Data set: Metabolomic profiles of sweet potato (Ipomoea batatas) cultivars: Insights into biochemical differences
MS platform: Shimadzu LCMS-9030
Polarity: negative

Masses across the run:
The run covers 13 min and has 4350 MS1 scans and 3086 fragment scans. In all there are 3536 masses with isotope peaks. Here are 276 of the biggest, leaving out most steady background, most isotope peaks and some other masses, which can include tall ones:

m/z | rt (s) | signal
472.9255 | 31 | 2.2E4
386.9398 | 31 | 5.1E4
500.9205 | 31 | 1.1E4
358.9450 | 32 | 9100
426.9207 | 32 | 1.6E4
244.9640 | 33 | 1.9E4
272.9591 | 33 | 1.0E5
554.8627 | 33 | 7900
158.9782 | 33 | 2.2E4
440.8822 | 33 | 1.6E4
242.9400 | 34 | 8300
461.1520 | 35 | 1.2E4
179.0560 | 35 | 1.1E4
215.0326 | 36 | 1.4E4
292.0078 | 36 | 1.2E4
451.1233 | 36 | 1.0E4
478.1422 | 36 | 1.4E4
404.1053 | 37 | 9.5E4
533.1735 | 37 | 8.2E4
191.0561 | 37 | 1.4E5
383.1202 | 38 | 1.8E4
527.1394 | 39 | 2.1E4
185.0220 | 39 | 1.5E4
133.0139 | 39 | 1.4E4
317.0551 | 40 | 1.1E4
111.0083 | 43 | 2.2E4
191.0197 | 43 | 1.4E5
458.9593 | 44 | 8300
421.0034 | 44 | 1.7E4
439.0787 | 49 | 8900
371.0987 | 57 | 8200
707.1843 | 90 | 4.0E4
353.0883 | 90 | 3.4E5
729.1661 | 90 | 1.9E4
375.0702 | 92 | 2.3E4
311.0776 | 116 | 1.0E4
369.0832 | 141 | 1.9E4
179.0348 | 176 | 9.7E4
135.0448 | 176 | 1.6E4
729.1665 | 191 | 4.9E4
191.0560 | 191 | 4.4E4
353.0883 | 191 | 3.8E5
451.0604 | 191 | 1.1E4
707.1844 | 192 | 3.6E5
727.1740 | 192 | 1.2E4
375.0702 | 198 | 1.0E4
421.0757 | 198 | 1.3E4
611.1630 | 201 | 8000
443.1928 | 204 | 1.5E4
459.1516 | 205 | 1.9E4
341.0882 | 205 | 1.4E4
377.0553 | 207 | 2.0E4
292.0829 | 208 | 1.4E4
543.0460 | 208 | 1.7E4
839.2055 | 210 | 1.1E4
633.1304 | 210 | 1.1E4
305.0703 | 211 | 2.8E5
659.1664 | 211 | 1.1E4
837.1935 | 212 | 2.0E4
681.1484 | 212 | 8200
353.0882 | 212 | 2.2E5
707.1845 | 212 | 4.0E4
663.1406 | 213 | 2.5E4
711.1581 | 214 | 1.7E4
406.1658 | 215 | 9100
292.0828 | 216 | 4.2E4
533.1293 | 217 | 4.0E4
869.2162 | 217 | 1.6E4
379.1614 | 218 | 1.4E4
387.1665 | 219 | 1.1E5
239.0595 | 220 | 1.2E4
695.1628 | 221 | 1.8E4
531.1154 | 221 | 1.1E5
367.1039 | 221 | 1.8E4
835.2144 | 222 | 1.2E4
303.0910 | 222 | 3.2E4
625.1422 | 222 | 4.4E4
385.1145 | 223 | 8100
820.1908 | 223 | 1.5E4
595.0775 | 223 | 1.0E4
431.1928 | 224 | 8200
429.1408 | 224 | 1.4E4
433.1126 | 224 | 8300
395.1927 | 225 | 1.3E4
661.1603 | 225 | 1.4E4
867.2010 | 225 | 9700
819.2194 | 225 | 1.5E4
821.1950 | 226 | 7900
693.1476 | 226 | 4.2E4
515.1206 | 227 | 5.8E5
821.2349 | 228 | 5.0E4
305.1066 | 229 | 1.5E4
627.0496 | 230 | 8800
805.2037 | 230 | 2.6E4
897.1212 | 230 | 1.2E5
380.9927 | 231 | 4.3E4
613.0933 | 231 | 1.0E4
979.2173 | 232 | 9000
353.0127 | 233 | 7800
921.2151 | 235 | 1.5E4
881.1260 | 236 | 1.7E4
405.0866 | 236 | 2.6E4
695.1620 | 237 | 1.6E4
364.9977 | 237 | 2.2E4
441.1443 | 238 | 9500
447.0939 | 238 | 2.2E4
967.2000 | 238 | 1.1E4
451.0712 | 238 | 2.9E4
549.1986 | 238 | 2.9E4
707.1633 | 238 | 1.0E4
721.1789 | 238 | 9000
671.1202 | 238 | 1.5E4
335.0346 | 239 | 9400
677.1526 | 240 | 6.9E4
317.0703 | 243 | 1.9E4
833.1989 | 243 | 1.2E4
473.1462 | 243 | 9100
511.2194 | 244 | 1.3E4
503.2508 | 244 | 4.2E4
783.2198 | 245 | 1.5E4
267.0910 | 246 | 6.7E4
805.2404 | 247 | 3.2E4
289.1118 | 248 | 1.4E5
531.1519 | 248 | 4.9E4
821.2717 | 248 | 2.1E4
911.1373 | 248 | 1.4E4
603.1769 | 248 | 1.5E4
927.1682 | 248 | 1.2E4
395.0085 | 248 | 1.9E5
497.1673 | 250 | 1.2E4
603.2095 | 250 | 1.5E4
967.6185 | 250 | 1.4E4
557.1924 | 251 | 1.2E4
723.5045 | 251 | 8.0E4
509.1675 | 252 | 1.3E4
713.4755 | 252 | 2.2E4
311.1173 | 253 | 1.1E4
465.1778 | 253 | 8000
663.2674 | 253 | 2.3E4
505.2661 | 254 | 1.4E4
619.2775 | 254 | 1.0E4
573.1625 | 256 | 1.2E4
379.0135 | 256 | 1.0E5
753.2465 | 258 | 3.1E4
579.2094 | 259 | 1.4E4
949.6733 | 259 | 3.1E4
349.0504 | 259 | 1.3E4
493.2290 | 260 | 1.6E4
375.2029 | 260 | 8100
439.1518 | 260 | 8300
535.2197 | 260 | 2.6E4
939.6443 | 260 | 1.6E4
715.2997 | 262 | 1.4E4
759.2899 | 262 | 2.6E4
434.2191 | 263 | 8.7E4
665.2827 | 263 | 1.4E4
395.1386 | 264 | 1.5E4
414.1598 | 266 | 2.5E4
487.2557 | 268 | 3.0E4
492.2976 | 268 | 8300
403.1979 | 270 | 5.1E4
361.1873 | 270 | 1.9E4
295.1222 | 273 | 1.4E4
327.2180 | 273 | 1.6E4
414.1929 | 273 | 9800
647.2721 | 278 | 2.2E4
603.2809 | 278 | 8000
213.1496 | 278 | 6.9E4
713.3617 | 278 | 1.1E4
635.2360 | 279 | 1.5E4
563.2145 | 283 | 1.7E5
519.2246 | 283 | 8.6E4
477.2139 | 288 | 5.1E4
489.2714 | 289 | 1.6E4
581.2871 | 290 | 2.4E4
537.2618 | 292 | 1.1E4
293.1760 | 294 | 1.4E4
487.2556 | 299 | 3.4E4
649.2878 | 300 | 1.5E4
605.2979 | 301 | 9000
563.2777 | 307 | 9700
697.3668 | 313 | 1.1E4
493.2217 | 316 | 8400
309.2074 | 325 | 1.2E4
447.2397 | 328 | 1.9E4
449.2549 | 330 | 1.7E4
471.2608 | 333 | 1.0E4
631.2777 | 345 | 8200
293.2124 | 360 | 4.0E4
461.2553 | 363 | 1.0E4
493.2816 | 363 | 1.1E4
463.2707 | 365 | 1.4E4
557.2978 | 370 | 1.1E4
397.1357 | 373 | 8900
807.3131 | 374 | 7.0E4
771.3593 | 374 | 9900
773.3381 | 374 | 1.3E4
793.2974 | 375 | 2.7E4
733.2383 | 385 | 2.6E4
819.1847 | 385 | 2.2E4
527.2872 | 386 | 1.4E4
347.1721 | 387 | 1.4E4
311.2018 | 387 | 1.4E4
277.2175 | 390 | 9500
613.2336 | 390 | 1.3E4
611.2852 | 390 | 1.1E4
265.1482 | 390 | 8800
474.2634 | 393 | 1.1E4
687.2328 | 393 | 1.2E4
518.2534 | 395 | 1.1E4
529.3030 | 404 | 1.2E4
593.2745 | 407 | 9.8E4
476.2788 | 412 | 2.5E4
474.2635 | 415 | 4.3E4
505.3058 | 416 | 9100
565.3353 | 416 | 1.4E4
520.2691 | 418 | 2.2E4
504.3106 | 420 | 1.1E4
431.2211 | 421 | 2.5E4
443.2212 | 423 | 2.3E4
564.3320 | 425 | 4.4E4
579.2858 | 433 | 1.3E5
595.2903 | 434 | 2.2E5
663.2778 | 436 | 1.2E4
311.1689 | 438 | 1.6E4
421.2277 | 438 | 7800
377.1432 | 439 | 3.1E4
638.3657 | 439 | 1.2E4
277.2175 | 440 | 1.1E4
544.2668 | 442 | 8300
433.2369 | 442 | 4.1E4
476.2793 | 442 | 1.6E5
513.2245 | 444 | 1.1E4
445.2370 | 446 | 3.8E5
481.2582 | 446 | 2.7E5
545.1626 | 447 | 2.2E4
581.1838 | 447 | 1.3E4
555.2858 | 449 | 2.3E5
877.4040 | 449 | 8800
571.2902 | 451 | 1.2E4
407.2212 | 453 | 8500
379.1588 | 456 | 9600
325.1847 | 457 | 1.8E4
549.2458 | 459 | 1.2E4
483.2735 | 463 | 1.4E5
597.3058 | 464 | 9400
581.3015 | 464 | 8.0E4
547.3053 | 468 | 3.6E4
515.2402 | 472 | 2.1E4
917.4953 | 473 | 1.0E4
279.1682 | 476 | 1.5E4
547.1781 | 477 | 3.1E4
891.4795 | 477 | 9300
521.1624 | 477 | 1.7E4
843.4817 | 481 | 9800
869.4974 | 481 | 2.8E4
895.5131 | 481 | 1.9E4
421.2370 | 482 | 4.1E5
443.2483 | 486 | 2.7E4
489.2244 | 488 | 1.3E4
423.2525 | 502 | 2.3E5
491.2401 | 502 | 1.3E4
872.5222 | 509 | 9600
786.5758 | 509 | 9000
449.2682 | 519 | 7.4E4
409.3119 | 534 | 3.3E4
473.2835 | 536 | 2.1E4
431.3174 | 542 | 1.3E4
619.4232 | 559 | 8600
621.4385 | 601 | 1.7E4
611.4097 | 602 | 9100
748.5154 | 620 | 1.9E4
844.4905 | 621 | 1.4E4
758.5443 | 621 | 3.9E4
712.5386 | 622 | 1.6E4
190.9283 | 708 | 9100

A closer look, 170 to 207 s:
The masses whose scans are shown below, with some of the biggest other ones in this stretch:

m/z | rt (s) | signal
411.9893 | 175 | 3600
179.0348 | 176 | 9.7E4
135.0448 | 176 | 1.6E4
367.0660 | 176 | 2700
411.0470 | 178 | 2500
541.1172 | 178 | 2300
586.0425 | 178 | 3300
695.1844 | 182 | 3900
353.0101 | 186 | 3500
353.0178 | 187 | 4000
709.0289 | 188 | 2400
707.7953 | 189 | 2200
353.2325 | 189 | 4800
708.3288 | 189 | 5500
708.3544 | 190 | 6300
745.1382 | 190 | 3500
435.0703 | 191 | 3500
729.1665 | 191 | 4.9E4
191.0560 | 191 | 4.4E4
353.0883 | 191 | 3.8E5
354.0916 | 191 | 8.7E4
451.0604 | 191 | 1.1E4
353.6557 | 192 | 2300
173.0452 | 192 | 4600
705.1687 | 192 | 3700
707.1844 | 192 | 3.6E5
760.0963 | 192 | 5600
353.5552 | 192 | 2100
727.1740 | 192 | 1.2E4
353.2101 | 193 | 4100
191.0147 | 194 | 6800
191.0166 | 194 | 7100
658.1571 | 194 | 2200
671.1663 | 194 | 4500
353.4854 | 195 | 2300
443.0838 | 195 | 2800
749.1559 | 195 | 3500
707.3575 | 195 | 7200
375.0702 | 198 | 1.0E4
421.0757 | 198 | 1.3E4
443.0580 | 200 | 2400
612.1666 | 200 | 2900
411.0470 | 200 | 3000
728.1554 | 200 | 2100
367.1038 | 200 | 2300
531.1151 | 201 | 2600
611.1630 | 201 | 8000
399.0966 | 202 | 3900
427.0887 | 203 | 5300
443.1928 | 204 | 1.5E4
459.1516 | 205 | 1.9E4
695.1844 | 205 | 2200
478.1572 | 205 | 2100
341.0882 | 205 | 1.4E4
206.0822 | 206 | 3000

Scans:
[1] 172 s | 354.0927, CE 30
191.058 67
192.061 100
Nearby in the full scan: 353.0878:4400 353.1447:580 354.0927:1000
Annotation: Composition C16H17O9-; not identified further. What was isolated is the M+1 isotope of that ion.

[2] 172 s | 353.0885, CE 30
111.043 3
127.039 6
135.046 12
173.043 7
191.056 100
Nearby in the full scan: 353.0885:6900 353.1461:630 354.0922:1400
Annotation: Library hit: Chlorogenic Acid; C16H18O9; [M-H]-; O=C(C=Cc1ccc(O)c(O)c1)OC1CC(O)(C(=O)O)CC(O)C1O.
Peak formulas, by exact mass: 127.039 C6H7O3- | 135.046 C8H7O2- | 191.056 C7H11O6- quinate

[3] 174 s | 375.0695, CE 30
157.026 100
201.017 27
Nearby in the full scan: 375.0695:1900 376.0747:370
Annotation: [M+Na-2H]- of C16H18O9; probably Chlorogenic Acid, O=C(C=Cc1ccc(O)c(O)c1)OC1CC(O)(C(=O)O)CC(O)C1O or a near isomer. Class: Cinnamic acids and derivatives. This ion alone may not settle the call.
Peak formulas, by exact mass: 157.026 C8H6NaO2- | 201.017 C9H6NaO4-

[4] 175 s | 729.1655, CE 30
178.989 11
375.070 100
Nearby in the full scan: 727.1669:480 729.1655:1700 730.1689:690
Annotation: Elutes with scan 2, and the two masses fit one molecule, C16H18O9, as [M-H]- there and [2M+Na-2H]- here. So this ion is probably C32H34NaO18-.

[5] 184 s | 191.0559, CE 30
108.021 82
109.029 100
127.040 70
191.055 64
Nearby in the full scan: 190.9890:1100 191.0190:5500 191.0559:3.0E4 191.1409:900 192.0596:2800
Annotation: Appears at about the same time as scan 2, which has this ion among its fragments, so it may be a piece formed before the scan. From this scan alone: Composition C7H11O6-; not identified further.
Peak formulas, by exact mass: 108.021 C6H4O2-• | 109.029 C6H5O2- | 127.040 C6H7O3- | 191.055 C7H11O6- precursor

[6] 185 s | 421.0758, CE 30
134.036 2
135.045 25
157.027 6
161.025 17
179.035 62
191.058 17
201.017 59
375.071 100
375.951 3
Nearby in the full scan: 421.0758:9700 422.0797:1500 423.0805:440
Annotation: Appears at about the same time as scan 3, and the two masses fit one molecule, C16H18O9, as [M+Na-2H]- there and [M-H+HCOONa]- here. The ion is then C17H18NaO11-.
Peak formulas, by exact mass: 135.045 C8H7O2- | 157.027 C8H6NaO2- | 161.025 C9H5O3- | 179.035 C9H7O4- | 201.017 C9H6NaO4- | 375.071 C16H16NaO9-

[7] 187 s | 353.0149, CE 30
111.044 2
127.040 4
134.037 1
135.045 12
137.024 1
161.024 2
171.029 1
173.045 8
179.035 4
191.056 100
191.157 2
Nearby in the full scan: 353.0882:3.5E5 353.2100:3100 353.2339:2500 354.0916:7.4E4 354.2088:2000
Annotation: Tentative formulas, best first: C15H13O6S2- 0.22. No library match. The spectrum may be mixed.

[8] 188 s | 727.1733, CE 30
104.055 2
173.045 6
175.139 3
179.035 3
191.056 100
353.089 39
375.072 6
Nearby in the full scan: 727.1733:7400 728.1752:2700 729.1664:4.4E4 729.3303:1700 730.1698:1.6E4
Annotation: Tentative formulas, best first: C31H35O20- 0.89. If right, neutral C31H36O20, [M-H]-. If C31H35O20-: peaks explained: 375.072 C18H15O9-, 353.089 C16H17O9-, 191.056 C7H11O6-, 173.045 C7H9O5-. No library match.

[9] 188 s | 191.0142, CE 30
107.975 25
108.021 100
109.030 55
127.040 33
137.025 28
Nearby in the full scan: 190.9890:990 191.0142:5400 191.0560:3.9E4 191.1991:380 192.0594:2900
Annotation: No formula scored well. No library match. The spectrum may be mixed.

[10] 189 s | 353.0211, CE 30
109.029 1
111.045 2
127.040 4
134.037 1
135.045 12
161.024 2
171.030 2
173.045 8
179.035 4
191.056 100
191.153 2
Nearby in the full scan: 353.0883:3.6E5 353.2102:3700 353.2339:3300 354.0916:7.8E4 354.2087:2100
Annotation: Tentative formulas, best first: C11H15O9P2- 0.39. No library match. The spectrum may be mixed.

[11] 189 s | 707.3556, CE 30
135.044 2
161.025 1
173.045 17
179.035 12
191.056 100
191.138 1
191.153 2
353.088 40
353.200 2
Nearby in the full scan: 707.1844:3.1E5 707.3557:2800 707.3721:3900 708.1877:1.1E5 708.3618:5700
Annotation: No formula scored well. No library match. The spectrum may be mixed.

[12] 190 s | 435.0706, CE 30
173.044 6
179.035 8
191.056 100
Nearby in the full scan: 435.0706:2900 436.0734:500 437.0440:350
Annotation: Best ion formula, uncertain: C17H20ClO11-. This ion alone may not settle the call.
Peak formulas, by exact mass: 179.035 C9H7O4- | 191.056 C7H11O6-

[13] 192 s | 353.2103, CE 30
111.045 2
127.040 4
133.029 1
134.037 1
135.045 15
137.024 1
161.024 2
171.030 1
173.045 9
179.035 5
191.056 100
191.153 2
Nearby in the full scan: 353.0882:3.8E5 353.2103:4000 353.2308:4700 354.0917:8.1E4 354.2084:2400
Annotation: Tentative formulas, best first: C16H34O6P- 0.87. If right, neutral C16H35O6P, [M-H]-. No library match. The spectrum may be mixed.

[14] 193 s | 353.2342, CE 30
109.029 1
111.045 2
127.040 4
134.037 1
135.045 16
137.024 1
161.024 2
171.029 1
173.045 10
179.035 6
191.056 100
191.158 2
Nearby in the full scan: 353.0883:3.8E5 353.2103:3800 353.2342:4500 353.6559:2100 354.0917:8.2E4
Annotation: Composition C20H33O5-; not identified further. Much of the strong signal is not assigned to this ion. The spectrum may be mixed.

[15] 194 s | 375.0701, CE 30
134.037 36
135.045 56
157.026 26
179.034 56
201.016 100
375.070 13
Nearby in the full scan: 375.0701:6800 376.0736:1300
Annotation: Likely Chlorogenic Acid, O=C(C=Cc1ccc(O)c(O)c1)OC1CC(O)(C(=O)O)CC(O)C1O (C16H18O9, [M+Na-2H]-). Class: Cinnamic acids and derivatives. This ion alone may not settle the call.
Peak formulas, by exact mass: 134.037 C8H6O2-• | 135.045 C8H7O2- | 179.034 C9H7O4- caffeate | 201.016 C9H6NaO4- | 375.070 C16H16NaO9- precursor

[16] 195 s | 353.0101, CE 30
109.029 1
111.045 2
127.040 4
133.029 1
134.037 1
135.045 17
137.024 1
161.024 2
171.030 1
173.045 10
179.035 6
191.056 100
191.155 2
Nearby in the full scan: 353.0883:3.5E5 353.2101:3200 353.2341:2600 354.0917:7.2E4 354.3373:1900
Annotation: Tentative formulas, best first: C13H11N2O6P2- 0.32. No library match. The spectrum may be mixed.

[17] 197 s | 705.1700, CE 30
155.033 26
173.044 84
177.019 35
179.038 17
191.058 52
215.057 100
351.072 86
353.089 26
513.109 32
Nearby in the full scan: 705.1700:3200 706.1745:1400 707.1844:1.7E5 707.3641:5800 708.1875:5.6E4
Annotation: Level 4: C27H31F2N4O16-.
Peak formulas, by exact mass: 155.033 C5H5N3O3-• | 173.044 C7H9O5-

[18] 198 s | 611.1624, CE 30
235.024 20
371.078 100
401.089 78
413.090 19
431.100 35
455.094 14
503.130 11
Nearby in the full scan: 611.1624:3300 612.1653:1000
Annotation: C27H31O16-; most likely C27H32O16 as [M-H]-. No structure assigned.
Chance of each structure for C27H32O16 [M-H]-: Hydroxysafflor Yellow A, O=C1C(=C(O)C=Cc2ccc(O)cc2)C(O)=C(C2OC(CO)C(O)C(O)C2O)C(=O)C1(O)C1OC(CO)C(O)C(O)C1O 0.05 | O=C(CC(=O)c1c(O)c(C2OC(CO)C(O)C(O)C2O)c(O)c(C2OC(CO)C(O)C(O)C2O)c1O)c1ccc(O)cc1 0.04 | O=C1CC(O)(c2ccc(O)cc2)Oc2c1c(O)c(C1OC(CO)C(O)C(O)C1O)c(O)c2C1OC(CO)C(O)C(O)C1O 0.04 | O=C1CC(c2ccc(O)c(O)c2)Oc2c1c(O)c(C1OC(CO)C(O)C(O)C1O)c(O)c2C1OC(CO)C(O)C(O)C1O (in silico) 0.03 | none of these 0.84
Peak formulas, by exact mass: 235.024 C11H7O6- | 371.078 C19H15O8- | 401.089 C20H17O9-

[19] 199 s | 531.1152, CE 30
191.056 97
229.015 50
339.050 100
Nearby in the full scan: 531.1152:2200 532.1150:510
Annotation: Composition C25H23O13-; not identified further.
Peak formulas, by exact mass: 191.056 C7H11O6- | 339.050 C18H11O7-

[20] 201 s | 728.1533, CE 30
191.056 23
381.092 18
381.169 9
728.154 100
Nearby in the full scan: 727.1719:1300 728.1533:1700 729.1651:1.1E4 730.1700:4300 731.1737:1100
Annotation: Best ion formula, uncertain: C23H36N7O14P2S-. This scan alone may not settle the call.
Chance of each structure for C23H37N7O14P2S [M-H]-: 3'-dephospho-acetyl-coenzyme A, CC(=O)SCCNC(=O)CCNC(=O)C(O)C(C)(C)COP(=O)(O)OP(=O)(O)OCC1OC(n2cnc3c(N)ncnc32)C(O)C1O 0.29 | CSC(=O)CCCNC(=O)CCNC(=O)C(O)C(C)(C)OP(=O)(O)OP(=O)(O)OCC1OC(n2cnc3c(N)ncnc32)C(O)C1O 0.06 | none of these 0.65

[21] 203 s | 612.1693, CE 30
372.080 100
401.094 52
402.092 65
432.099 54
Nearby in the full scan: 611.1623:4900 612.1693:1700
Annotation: Composition C27H31O16-; not identified further. What was isolated is the M+1 isotope of that ion.

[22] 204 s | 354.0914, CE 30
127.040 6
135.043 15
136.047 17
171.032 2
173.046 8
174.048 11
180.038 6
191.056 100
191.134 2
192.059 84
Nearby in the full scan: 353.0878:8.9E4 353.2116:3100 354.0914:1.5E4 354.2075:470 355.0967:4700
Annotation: Composition C16H17O9-; not identified further. What was isolated is the M+1 isotope of that ion.

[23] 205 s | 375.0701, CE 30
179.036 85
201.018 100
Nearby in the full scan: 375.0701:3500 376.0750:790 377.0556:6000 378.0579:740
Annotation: Best ion formula, uncertain: C16H14F3O7-. This ion alone may not settle the call.

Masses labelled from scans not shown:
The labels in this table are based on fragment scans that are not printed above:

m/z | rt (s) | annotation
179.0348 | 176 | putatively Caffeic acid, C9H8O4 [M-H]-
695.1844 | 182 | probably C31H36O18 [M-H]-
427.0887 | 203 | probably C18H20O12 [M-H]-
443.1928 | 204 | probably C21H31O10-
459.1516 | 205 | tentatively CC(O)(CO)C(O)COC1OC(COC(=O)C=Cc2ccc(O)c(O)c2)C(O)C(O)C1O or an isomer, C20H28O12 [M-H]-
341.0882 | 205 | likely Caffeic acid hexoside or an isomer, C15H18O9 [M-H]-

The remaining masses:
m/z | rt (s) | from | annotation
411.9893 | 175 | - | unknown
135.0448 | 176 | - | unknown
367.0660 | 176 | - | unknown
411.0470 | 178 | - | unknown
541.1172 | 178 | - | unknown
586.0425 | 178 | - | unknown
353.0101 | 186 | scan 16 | unknown
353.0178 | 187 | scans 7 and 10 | unknown
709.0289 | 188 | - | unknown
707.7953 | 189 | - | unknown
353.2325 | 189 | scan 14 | probably C20H33O5- (the spectrum may be mixed)
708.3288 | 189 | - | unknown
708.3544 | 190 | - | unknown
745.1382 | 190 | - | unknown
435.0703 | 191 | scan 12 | tentatively C17H20ClO11-
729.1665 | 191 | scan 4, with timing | probably [2M+Na-2H]- of the molecule that gives 353.0883 (putatively Chlorogenic Acid)
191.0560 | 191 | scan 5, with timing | C7H11O6-, probably an in-source fragment of the molecule that gives 353.0883 (putatively Chlorogenic Acid)
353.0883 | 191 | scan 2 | putatively Chlorogenic Acid, C16H18O9 [M-H]-
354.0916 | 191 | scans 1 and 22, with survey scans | probably an isotope peak of 353.0883
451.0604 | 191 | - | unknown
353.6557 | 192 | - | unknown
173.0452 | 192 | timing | probably an in-source fragment of the molecule that gives 705.1687 (C27H31F2N4O16-)
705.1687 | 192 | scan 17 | C27H31F2N4O16-
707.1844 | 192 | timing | probably [2M-H]- of the molecule that gives 353.0883 (putatively Chlorogenic Acid)
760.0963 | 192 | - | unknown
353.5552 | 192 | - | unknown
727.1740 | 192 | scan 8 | unknown
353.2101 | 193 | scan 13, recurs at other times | unknown (perhaps background, or a peak's tail)
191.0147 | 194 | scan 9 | unknown
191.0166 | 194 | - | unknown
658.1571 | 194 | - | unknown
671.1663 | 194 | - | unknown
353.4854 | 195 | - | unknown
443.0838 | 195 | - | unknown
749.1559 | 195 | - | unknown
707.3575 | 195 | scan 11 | unknown
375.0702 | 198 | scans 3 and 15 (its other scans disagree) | likely Chlorogenic Acid or an isomer, C16H18O9 [M+Na-2H]-
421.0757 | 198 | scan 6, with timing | probably [M-H+HCOONa]- of the molecule that gives 375.0702 (likely Chlorogenic Acid or an isomer)
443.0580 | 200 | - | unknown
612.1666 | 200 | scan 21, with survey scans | probably an isotope peak of 611.1630
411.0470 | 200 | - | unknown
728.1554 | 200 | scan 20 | tentatively C23H36N7O14P2S-
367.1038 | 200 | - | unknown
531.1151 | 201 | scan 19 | C25H23O13-
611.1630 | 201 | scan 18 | probably C27H32O16 [M-H]-
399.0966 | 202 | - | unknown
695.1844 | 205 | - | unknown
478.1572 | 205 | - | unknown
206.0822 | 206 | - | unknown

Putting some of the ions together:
- At 191 s, 4 masses probably come from one molecule, putatively Chlorogenic Acid (C16H18O9): 353.0883 [M-H]-, 707.1844 [2M-H]-, 729.1665 [2M+Na-2H]- and 191.0560 fragment.
- At 198 s, 2 masses probably come from one molecule, likely Chlorogenic Acid or an isomer (C16H18O9): 375.0702 [M+Na-2H]- and 421.0757 [M-H+HCOONa]-.